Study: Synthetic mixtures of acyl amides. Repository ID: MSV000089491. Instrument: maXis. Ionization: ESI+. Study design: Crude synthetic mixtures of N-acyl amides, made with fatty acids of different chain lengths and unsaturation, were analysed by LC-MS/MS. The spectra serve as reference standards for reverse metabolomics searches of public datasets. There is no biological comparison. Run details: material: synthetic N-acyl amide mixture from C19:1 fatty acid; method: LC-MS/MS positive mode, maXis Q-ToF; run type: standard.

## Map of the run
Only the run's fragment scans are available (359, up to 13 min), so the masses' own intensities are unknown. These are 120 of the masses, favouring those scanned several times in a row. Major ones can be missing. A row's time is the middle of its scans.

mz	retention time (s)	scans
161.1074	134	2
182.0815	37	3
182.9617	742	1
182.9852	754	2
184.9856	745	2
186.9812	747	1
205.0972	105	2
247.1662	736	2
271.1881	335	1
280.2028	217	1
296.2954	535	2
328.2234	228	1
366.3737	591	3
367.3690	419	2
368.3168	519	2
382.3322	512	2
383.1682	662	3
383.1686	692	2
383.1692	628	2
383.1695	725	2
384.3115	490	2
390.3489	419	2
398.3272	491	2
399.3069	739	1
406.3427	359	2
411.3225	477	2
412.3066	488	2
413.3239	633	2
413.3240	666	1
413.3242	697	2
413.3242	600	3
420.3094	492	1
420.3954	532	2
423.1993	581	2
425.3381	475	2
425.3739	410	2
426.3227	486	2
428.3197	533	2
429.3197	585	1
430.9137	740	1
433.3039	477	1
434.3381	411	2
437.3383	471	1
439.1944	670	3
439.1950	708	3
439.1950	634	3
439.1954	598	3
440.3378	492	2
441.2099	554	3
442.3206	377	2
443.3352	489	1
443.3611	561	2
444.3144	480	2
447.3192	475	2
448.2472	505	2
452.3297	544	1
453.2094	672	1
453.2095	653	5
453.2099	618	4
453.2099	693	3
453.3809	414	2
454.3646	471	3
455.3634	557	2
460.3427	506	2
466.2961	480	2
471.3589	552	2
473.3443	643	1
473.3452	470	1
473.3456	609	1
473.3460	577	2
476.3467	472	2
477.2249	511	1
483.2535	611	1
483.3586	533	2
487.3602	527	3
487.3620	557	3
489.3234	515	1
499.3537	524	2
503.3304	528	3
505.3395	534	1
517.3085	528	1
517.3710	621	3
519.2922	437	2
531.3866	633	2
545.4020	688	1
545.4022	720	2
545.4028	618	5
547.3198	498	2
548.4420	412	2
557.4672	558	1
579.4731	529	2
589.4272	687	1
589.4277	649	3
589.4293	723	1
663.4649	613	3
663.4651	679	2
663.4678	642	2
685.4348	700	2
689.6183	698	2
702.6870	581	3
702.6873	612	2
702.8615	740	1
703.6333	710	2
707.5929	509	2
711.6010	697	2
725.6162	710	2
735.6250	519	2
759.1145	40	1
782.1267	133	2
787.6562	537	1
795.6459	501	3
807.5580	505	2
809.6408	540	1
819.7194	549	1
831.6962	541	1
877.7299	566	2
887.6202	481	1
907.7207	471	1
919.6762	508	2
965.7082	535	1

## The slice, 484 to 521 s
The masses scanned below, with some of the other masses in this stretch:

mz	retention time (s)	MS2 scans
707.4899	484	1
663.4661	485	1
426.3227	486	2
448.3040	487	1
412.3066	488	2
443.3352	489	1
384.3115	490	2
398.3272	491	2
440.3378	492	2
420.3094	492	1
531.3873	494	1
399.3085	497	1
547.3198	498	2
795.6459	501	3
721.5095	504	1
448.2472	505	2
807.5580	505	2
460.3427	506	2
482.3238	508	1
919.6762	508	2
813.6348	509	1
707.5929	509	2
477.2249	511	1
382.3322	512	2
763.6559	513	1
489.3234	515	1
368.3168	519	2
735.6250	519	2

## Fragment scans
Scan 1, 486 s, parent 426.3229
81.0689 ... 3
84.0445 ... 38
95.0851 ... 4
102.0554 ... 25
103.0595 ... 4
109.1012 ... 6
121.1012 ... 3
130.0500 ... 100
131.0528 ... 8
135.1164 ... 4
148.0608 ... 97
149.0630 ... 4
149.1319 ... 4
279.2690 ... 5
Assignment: Ion C24H44NO5+, likely [M+H]+ of C24H43NO5; structure open. Estimated probability 0.98. Likely class: Carboxylic acids and derivatives.
Fragment ions:
  m/z 84.0445 C4H6NO+
  m/z 102.0554 C4H8NO2+
  m/z 109.1012 C8H13+
  m/z 130.0500 C5H8NO3+
  m/z 148.0608 C5H10NO4+
  m/z 279.2690 C19H35O+

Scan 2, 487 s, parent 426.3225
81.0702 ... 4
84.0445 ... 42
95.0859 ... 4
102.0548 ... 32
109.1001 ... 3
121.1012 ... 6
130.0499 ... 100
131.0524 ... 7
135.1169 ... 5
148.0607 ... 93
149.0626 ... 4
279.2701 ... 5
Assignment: Ion C24H44NO5+, likely [M+H]+ of C24H43NO5; structure open. Estimated probability 0.98. Likely class: Carboxylic acids and derivatives.
Fragment ions:
  m/z 84.0445 C4H6NO+
  m/z 95.0859 C7H11+
  m/z 102.0548 C4H8NO2+
  m/z 121.1012 C9H13+
  m/z 130.0499 C5H8NO3+
  m/z 135.1169 C10H15+
  m/z 148.0607 C5H10NO4+

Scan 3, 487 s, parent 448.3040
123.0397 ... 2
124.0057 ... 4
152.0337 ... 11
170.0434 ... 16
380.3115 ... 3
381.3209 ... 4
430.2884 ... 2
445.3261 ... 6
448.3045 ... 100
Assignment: Comes out with scan 1, and the two masses fit one molecule, C24H43NO5, as [M+H]+ there and [M+Na]+ here. The ion is then C24H43NNaO5+.

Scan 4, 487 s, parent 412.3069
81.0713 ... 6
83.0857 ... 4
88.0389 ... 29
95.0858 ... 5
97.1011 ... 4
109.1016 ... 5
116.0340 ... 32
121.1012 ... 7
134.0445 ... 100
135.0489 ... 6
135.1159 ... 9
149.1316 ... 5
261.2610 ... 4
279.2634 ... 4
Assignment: Tentatively the lipid FA 19:1 amide of aspartic acid (C23H41NO5, [M+H]+). Estimated probability 0.60.
Fragment ions:
  m/z 83.0857 C6H11+
  m/z 88.0389 C3H6NO2+
  m/z 95.0858 C7H11+
  m/z 109.1016 C8H13+
  m/z 116.0340 C4H6NO3+
  m/z 121.1012 C9H13+
  m/z 134.0445 C4H8NO4+
  m/z 135.1159 C10H15+
  m/z 149.1316 C11H17+

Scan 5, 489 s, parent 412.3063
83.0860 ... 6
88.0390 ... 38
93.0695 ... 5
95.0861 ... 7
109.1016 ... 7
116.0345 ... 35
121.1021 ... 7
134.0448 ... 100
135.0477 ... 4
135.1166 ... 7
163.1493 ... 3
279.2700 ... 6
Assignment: Tentatively the lipid FA 19:1 amide of aspartic acid (C23H41NO5, [M+H]+). Estimated probability 0.61.
Fragment ions:
  m/z 83.0860 C6H11+
  m/z 88.0390 C3H6NO2+
  m/z 93.0695 C7H9+
  m/z 95.0861 C7H11+
  m/z 109.1016 C8H13+
  m/z 116.0345 C4H6NO3+
  m/z 121.1021 C9H13+
  m/z 134.0448 C4H8NO4+
  m/z 135.1166 C10H15+

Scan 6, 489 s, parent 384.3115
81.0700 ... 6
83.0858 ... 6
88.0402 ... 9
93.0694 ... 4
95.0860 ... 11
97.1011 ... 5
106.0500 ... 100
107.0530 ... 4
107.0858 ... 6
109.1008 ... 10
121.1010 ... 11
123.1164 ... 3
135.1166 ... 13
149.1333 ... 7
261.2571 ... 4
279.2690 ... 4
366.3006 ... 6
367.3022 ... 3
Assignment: Ion formula C22H42NO4+; adduct and structure open. Estimated probability 1.00. Likely class: Carboxylic acids and derivatives.
Fragment ions:
  m/z 81.0700 C6H9+
  m/z 83.0858 C6H11+
  m/z 88.0402 C3H6NO2+
  m/z 93.0694 C7H9+
  m/z 95.0860 C7H11+
  m/z 97.1011 C7H13+
  m/z 106.0500 C3H8NO3+
  m/z 107.0858 C8H11+
  m/z 109.1008 C8H13+
  m/z 121.1010 C9H13+
  m/z 135.1166 C10H15+
  m/z 149.1333 C11H17+
  m/z 279.2690 C19H35O+
  m/z 366.3006 C22H40NO3+

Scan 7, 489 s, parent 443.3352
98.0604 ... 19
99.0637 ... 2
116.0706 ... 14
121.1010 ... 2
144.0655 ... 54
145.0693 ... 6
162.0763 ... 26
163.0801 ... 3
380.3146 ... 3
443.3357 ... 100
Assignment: By mass alone: 162.0763 C6H12NO4+, 144.0655 C6H10NO3+, 116.0706 C5H10NO2+, 98.0604 C5H8NO+. No formula scored well. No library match.

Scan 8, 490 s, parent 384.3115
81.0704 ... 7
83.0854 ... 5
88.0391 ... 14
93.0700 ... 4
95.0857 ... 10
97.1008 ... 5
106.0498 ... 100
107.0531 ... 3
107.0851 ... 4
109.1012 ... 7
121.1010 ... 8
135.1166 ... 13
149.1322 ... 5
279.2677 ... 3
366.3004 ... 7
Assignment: Ion formula C22H42NO4+; adduct and structure open. Estimated probability 1.00.
Fragment ions:
  m/z 81.0704 C6H9+
  m/z 83.0854 C6H11+
  m/z 88.0391 C3H6NO2+
  m/z 93.0700 C7H9+
  m/z 95.0857 C7H11+
  m/z 97.1008 C7H13+
  m/z 106.0498 C3H8NO3+
  m/z 107.0851 C8H11+
  m/z 109.1012 C8H13+
  m/z 121.1010 C9H13+
  m/z 135.1166 C10H15+
  m/z 149.1322 C11H17+
  m/z 366.3004 C22H40NO3+

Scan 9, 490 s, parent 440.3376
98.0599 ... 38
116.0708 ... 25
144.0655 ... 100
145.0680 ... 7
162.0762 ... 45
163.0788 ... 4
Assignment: Tentatively the lipid FA 19:1 amide of aminoadipate (C25H45NO5, [M+H]+). Estimated probability 0.63.
Fragment ions:
  m/z 98.0599 C5H8NO+
  m/z 116.0708 C5H10NO2+
  m/z 144.0655 C6H10NO3+
  m/z 162.0762 C6H12NO4+

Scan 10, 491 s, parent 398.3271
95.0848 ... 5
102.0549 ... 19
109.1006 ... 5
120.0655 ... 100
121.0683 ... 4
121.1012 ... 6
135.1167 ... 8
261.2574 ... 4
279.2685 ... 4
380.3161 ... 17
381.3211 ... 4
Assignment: Ion formula C23H44NO4+; adduct and structure open. Estimated probability 1.00. Likely class: Carboxylic acids and derivatives.
Fragment ions:
  m/z 95.0848 C7H11+
  m/z 102.0549 C4H8NO2+
  m/z 109.1006 C8H13+
  m/z 120.0655 C4H10NO3+
  m/z 121.1012 C9H13+
  m/z 135.1167 C10H15+
  m/z 279.2685 C19H35O+
  m/z 380.3161 C23H42NO3+

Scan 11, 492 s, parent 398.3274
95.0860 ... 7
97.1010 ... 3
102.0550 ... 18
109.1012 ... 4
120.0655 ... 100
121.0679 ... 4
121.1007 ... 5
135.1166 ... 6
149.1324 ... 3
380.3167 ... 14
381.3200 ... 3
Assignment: Ion formula C23H44NO4+; adduct and structure open. Estimated probability 1.00. Likely class: Carboxylic acids and derivatives.
Fragment ions:
  m/z 95.0860 C7H11+
  m/z 102.0550 C4H8NO2+
  m/z 109.1012 C8H13+
  m/z 120.0655 C4H10NO3+
  m/z 121.1007 C9H13+
  m/z 135.1166 C10H15+
  m/z 380.3167 C23H42NO3+

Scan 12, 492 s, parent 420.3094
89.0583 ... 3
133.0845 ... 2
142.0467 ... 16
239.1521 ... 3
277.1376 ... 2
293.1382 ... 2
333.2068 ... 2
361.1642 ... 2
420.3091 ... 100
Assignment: Ion C23H43NNaO4+, likely [M+Na]+ of C23H43NO4; structure open. Estimated probability 0.92. Likely class: Carboxylic acids and derivatives. This ion alone may not settle the call.
Fragment ions:
  m/z 142.0467 C4H9NNaO3+
  m/z 239.1521 C13H21NO3+•
  m/z 420.3091 precursor

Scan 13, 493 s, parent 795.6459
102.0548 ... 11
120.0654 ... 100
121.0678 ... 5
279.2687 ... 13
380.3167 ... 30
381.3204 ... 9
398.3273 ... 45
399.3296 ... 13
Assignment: Ion formula probably C46H87N2O8+. This ion alone may not settle the call. Estimated probability 0.71.
Fragment ions:
  m/z 102.0548 C4H8NO2+
  m/z 120.0654 C4H10NO3+
  m/z 279.2687 C19H35O+
  m/z 380.3167 C23H42NO3+
  m/z 398.3273 C23H44NO4+

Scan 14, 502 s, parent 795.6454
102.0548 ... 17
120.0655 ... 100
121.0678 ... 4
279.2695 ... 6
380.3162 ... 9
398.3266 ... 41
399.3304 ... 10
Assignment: By mass alone: 120.0655 C4H10NO3+, 102.0548 C4H8NO2+. No formula scored well. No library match.

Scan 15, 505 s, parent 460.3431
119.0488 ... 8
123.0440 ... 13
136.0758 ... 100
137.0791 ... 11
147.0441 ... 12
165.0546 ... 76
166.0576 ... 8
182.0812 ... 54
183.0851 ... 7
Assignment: Ion formula C28H46NO4+; adduct and structure open. Estimated probability 0.99. Likely class: Carboxylic acids and derivatives.
Fragment ions:
  m/z 119.0488 C8H7O+
  m/z 136.0758 C8H10NO+
  m/z 147.0441 C9H7O2+
  m/z 165.0546 C9H9O3+
  m/z 182.0812 C9H12NO3+

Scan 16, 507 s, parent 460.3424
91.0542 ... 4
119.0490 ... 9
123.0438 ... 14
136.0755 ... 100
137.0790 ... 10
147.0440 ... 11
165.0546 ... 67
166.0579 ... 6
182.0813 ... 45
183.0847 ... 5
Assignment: Ion formula C28H46NO4+; adduct and structure open. Estimated probability 0.99.
Fragment ions:
  m/z 119.0490 C8H7O+
  m/z 136.0755 C8H10NO+
  m/z 147.0440 C9H7O2+
  m/z 165.0546 C9H9O3+
  m/z 182.0813 C9H12NO3+

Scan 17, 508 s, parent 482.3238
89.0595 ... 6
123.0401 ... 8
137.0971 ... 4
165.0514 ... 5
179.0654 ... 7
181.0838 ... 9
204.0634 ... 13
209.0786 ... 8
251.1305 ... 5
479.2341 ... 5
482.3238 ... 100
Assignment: Ion C28H45NNaO4+, likely [M+Na]+ of C28H45NO4; structure open. Estimated probability 0.87. Likely class: Carboxylic acids and derivatives. This ion alone may not settle the call.
Fragment ions:
  m/z 165.0514 C7H10NaO3+
  m/z 181.0838 C8H14NaO3+
  m/z 204.0634 C9H11NNaO3+
  m/z 209.0786 C9H14NaO4+
  m/z 251.1305 C17H17NO+•
  m/z 482.3238 precursor

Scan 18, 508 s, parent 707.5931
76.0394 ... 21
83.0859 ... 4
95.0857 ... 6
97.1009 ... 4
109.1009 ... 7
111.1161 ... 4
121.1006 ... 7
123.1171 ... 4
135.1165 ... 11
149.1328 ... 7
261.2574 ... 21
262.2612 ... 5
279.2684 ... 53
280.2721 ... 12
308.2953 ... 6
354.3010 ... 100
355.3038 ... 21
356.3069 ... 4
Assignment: Ion formula probably C42H79N2O6+. This scan alone may not settle the call. Estimated probability 0.79.
Fragment ions:
  m/z 76.0394 C2H6NO2+
  m/z 95.0857 C7H11+
  m/z 109.1009 C8H13+
  m/z 121.1006 C9H13+
  m/z 123.1171 C9H15+
  m/z 135.1165 C10H15+
  m/z 149.1328 C11H17+
  m/z 261.2574 C19H33+
  m/z 279.2684 C19H35O+
  m/z 308.2953 C20H38NO+
  m/z 354.3010 C21H40NO3+

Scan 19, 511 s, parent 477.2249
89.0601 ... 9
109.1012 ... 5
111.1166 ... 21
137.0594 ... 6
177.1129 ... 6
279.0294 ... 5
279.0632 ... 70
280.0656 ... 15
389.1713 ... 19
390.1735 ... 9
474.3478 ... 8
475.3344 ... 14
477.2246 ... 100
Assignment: Tentatively CC(C)C(=O)OCC(C)(C)C(OC(=O)c1ccccc1C(=O)OCc1ccccc1)C(C)C or a related isomer (C27H34O6, [M+Na]+). Estimated probability 0.53. Likely class: Benzene and substituted derivatives.
Fragment ions:
  m/z 109.1012 C8H13+
  m/z 111.1166 C8H15+
  m/z 137.0594 C8H9O2+
  m/z 279.0632 C15H12NaO4+
  m/z 389.1713 C23H26NaO4+
  m/z 477.2246 precursor

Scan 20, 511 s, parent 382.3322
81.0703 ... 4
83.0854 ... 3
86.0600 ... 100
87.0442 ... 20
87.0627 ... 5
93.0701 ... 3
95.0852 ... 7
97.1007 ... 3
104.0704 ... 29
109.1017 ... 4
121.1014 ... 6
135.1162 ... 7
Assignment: Ion formula C23H44NO3+; adduct and structure open. Estimated probability 0.99.
Fragment ions:
  m/z 81.0703 C6H9+
  m/z 86.0600 C4H8NO+
  m/z 87.0442 C4H7O2+
  m/z 95.0852 C7H11+
  m/z 104.0704 C4H10NO2+
  m/z 109.1017 C8H13+
  m/z 121.1014 C9H13+
  m/z 135.1162 C10H15+

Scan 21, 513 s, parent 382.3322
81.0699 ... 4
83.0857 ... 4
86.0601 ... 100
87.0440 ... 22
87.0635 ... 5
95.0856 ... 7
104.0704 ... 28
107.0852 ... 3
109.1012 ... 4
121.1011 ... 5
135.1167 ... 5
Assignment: Ion formula C23H44NO3+; adduct and structure open. Estimated probability 0.99. Likely class: Carboxylic acids and derivatives.
Fragment ions:
  m/z 83.0857 C6H11+
  m/z 86.0601 C4H8NO+
  m/z 87.0440 C4H7O2+
  m/z 95.0856 C7H11+
  m/z 104.0704 C4H10NO2+
  m/z 121.1011 C9H13+
  m/z 135.1167 C10H15+

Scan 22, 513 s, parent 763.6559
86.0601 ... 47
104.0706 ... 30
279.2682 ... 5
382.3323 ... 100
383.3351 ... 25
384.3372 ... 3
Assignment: Ion formula probably C46H87N2O6+. This scan alone may not settle the call. Estimated probability 0.50.
Fragment ions:
  m/z 86.0601 C4H8NO+
  m/z 104.0706 C4H10NO2+
  m/z 279.2682 C19H35O+
  m/z 382.3323 C23H44NO3+

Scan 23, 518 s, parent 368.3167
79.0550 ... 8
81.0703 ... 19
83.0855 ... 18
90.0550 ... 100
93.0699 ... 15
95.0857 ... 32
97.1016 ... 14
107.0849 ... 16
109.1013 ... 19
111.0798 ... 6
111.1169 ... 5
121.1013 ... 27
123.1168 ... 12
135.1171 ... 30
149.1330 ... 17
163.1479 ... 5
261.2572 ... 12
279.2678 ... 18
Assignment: Ion formula C22H42NO3+; adduct and structure open. May be an in-source fragment. Estimated probability 1.00.
Fragment ions:
  m/z 79.0550 C6H7+
  m/z 81.0703 C6H9+
  m/z 83.0855 C6H11+
  m/z 90.0550 C3H8NO2+
  m/z 93.0699 C7H9+
  m/z 95.0857 C7H11+
  m/z 97.1016 C7H13+
  m/z 107.0849 C8H11+
  m/z 109.1013 C8H13+
  m/z 111.0798 C7H11O+
  m/z 111.1169 C8H15+
  m/z 121.1013 C9H13+
  m/z 123.1168 C9H15+
  m/z 135.1171 C10H15+
  m/z 149.1330 C11H17+
  m/z 163.1479 C12H19+
  m/z 261.2572 C19H33+
  m/z 279.2678 C19H35O+

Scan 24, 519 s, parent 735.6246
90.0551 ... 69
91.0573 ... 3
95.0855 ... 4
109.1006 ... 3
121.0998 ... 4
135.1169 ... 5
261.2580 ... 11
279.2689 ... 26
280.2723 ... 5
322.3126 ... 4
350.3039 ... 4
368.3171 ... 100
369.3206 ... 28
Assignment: Ion formula probably C44H83N2O6+.

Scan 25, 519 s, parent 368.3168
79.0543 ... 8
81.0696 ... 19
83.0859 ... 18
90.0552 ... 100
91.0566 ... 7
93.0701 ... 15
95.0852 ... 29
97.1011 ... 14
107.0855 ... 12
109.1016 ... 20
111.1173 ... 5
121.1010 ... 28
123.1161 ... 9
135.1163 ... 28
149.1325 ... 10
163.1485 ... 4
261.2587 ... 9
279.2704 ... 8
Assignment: Ion formula C22H42NO3+; adduct and structure open. Estimated probability 1.00. Likely class: Carboxylic acids and derivatives. May be an in-source fragment.
Fragment ions:
  m/z 79.0543 C6H7+
  m/z 81.0696 C6H9+
  m/z 83.0859 C6H11+
  m/z 90.0552 C3H8NO2+
  m/z 93.0701 C7H9+
  m/z 95.0852 C7H11+
  m/z 97.1011 C7H13+
  m/z 107.0855 C8H11+
  m/z 109.1016 C8H13+
  m/z 111.1173 C8H15+
  m/z 121.1010 C9H13+
  m/z 123.1161 C9H15+
  m/z 135.1163 C10H15+
  m/z 149.1325 C11H17+
  m/z 163.1485 C12H19+

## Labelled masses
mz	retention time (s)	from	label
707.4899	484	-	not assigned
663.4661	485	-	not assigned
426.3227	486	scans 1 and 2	probably C24H43NO5 [M+H]+
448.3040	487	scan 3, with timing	probably [M+Na]+ of the molecule that gives 426.3227 (C24H43NO5)
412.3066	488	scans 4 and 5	tentatively FA 19:1 amide of aspartic acid, C23H41NO5 [M+H]+
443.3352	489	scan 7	not assigned
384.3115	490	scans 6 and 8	C22H42NO4+
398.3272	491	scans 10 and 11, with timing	probably [M+H]+ of the molecule that gives 420.3094 (C23H43NO4)
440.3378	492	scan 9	tentatively FA 19:1 amide of aminoadipate, C25H45NO5 [M+H]+
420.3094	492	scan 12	probably C23H43NO4 [M+Na]+
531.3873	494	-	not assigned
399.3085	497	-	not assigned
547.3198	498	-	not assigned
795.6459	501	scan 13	tentatively C46H87N2O8+
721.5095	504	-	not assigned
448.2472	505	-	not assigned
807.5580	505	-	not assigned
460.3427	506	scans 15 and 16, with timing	probably [M+H]+ of the molecule that gives 482.3238 (C28H45NO4)
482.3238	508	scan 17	probably C28H45NO4 [M+Na]+
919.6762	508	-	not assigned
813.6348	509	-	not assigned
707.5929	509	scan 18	tentatively C42H79N2O6+
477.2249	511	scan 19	tentatively CC(C)C(=O)OCC(C)(C)C(OC(=O)c1ccccc1C(=O)OCc1ccccc1)C(C)C or an isomer, C27H34O6 [M+Na]+, usually a lab contaminant
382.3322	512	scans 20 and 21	C23H44NO3+
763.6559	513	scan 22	tentatively C46H87N2O6+
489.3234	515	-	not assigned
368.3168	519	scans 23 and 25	C22H42NO3+
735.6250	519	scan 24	tentatively C44H83N2O6+

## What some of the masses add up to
- At 486 s, 2 masses probably come from one molecule, C24H43NO5: 426.3227 [M+H]+ and 448.3040 [M+Na]+.
- At 492 s, 2 masses probably come from one molecule, C23H43NO4: 420.3094 [M+Na]+ and 398.3272 [M+H]+.
- At 508 s, 2 masses probably come from one molecule, C28H45NO4: 482.3238 [M+Na]+ and 460.3427 [M+H]+.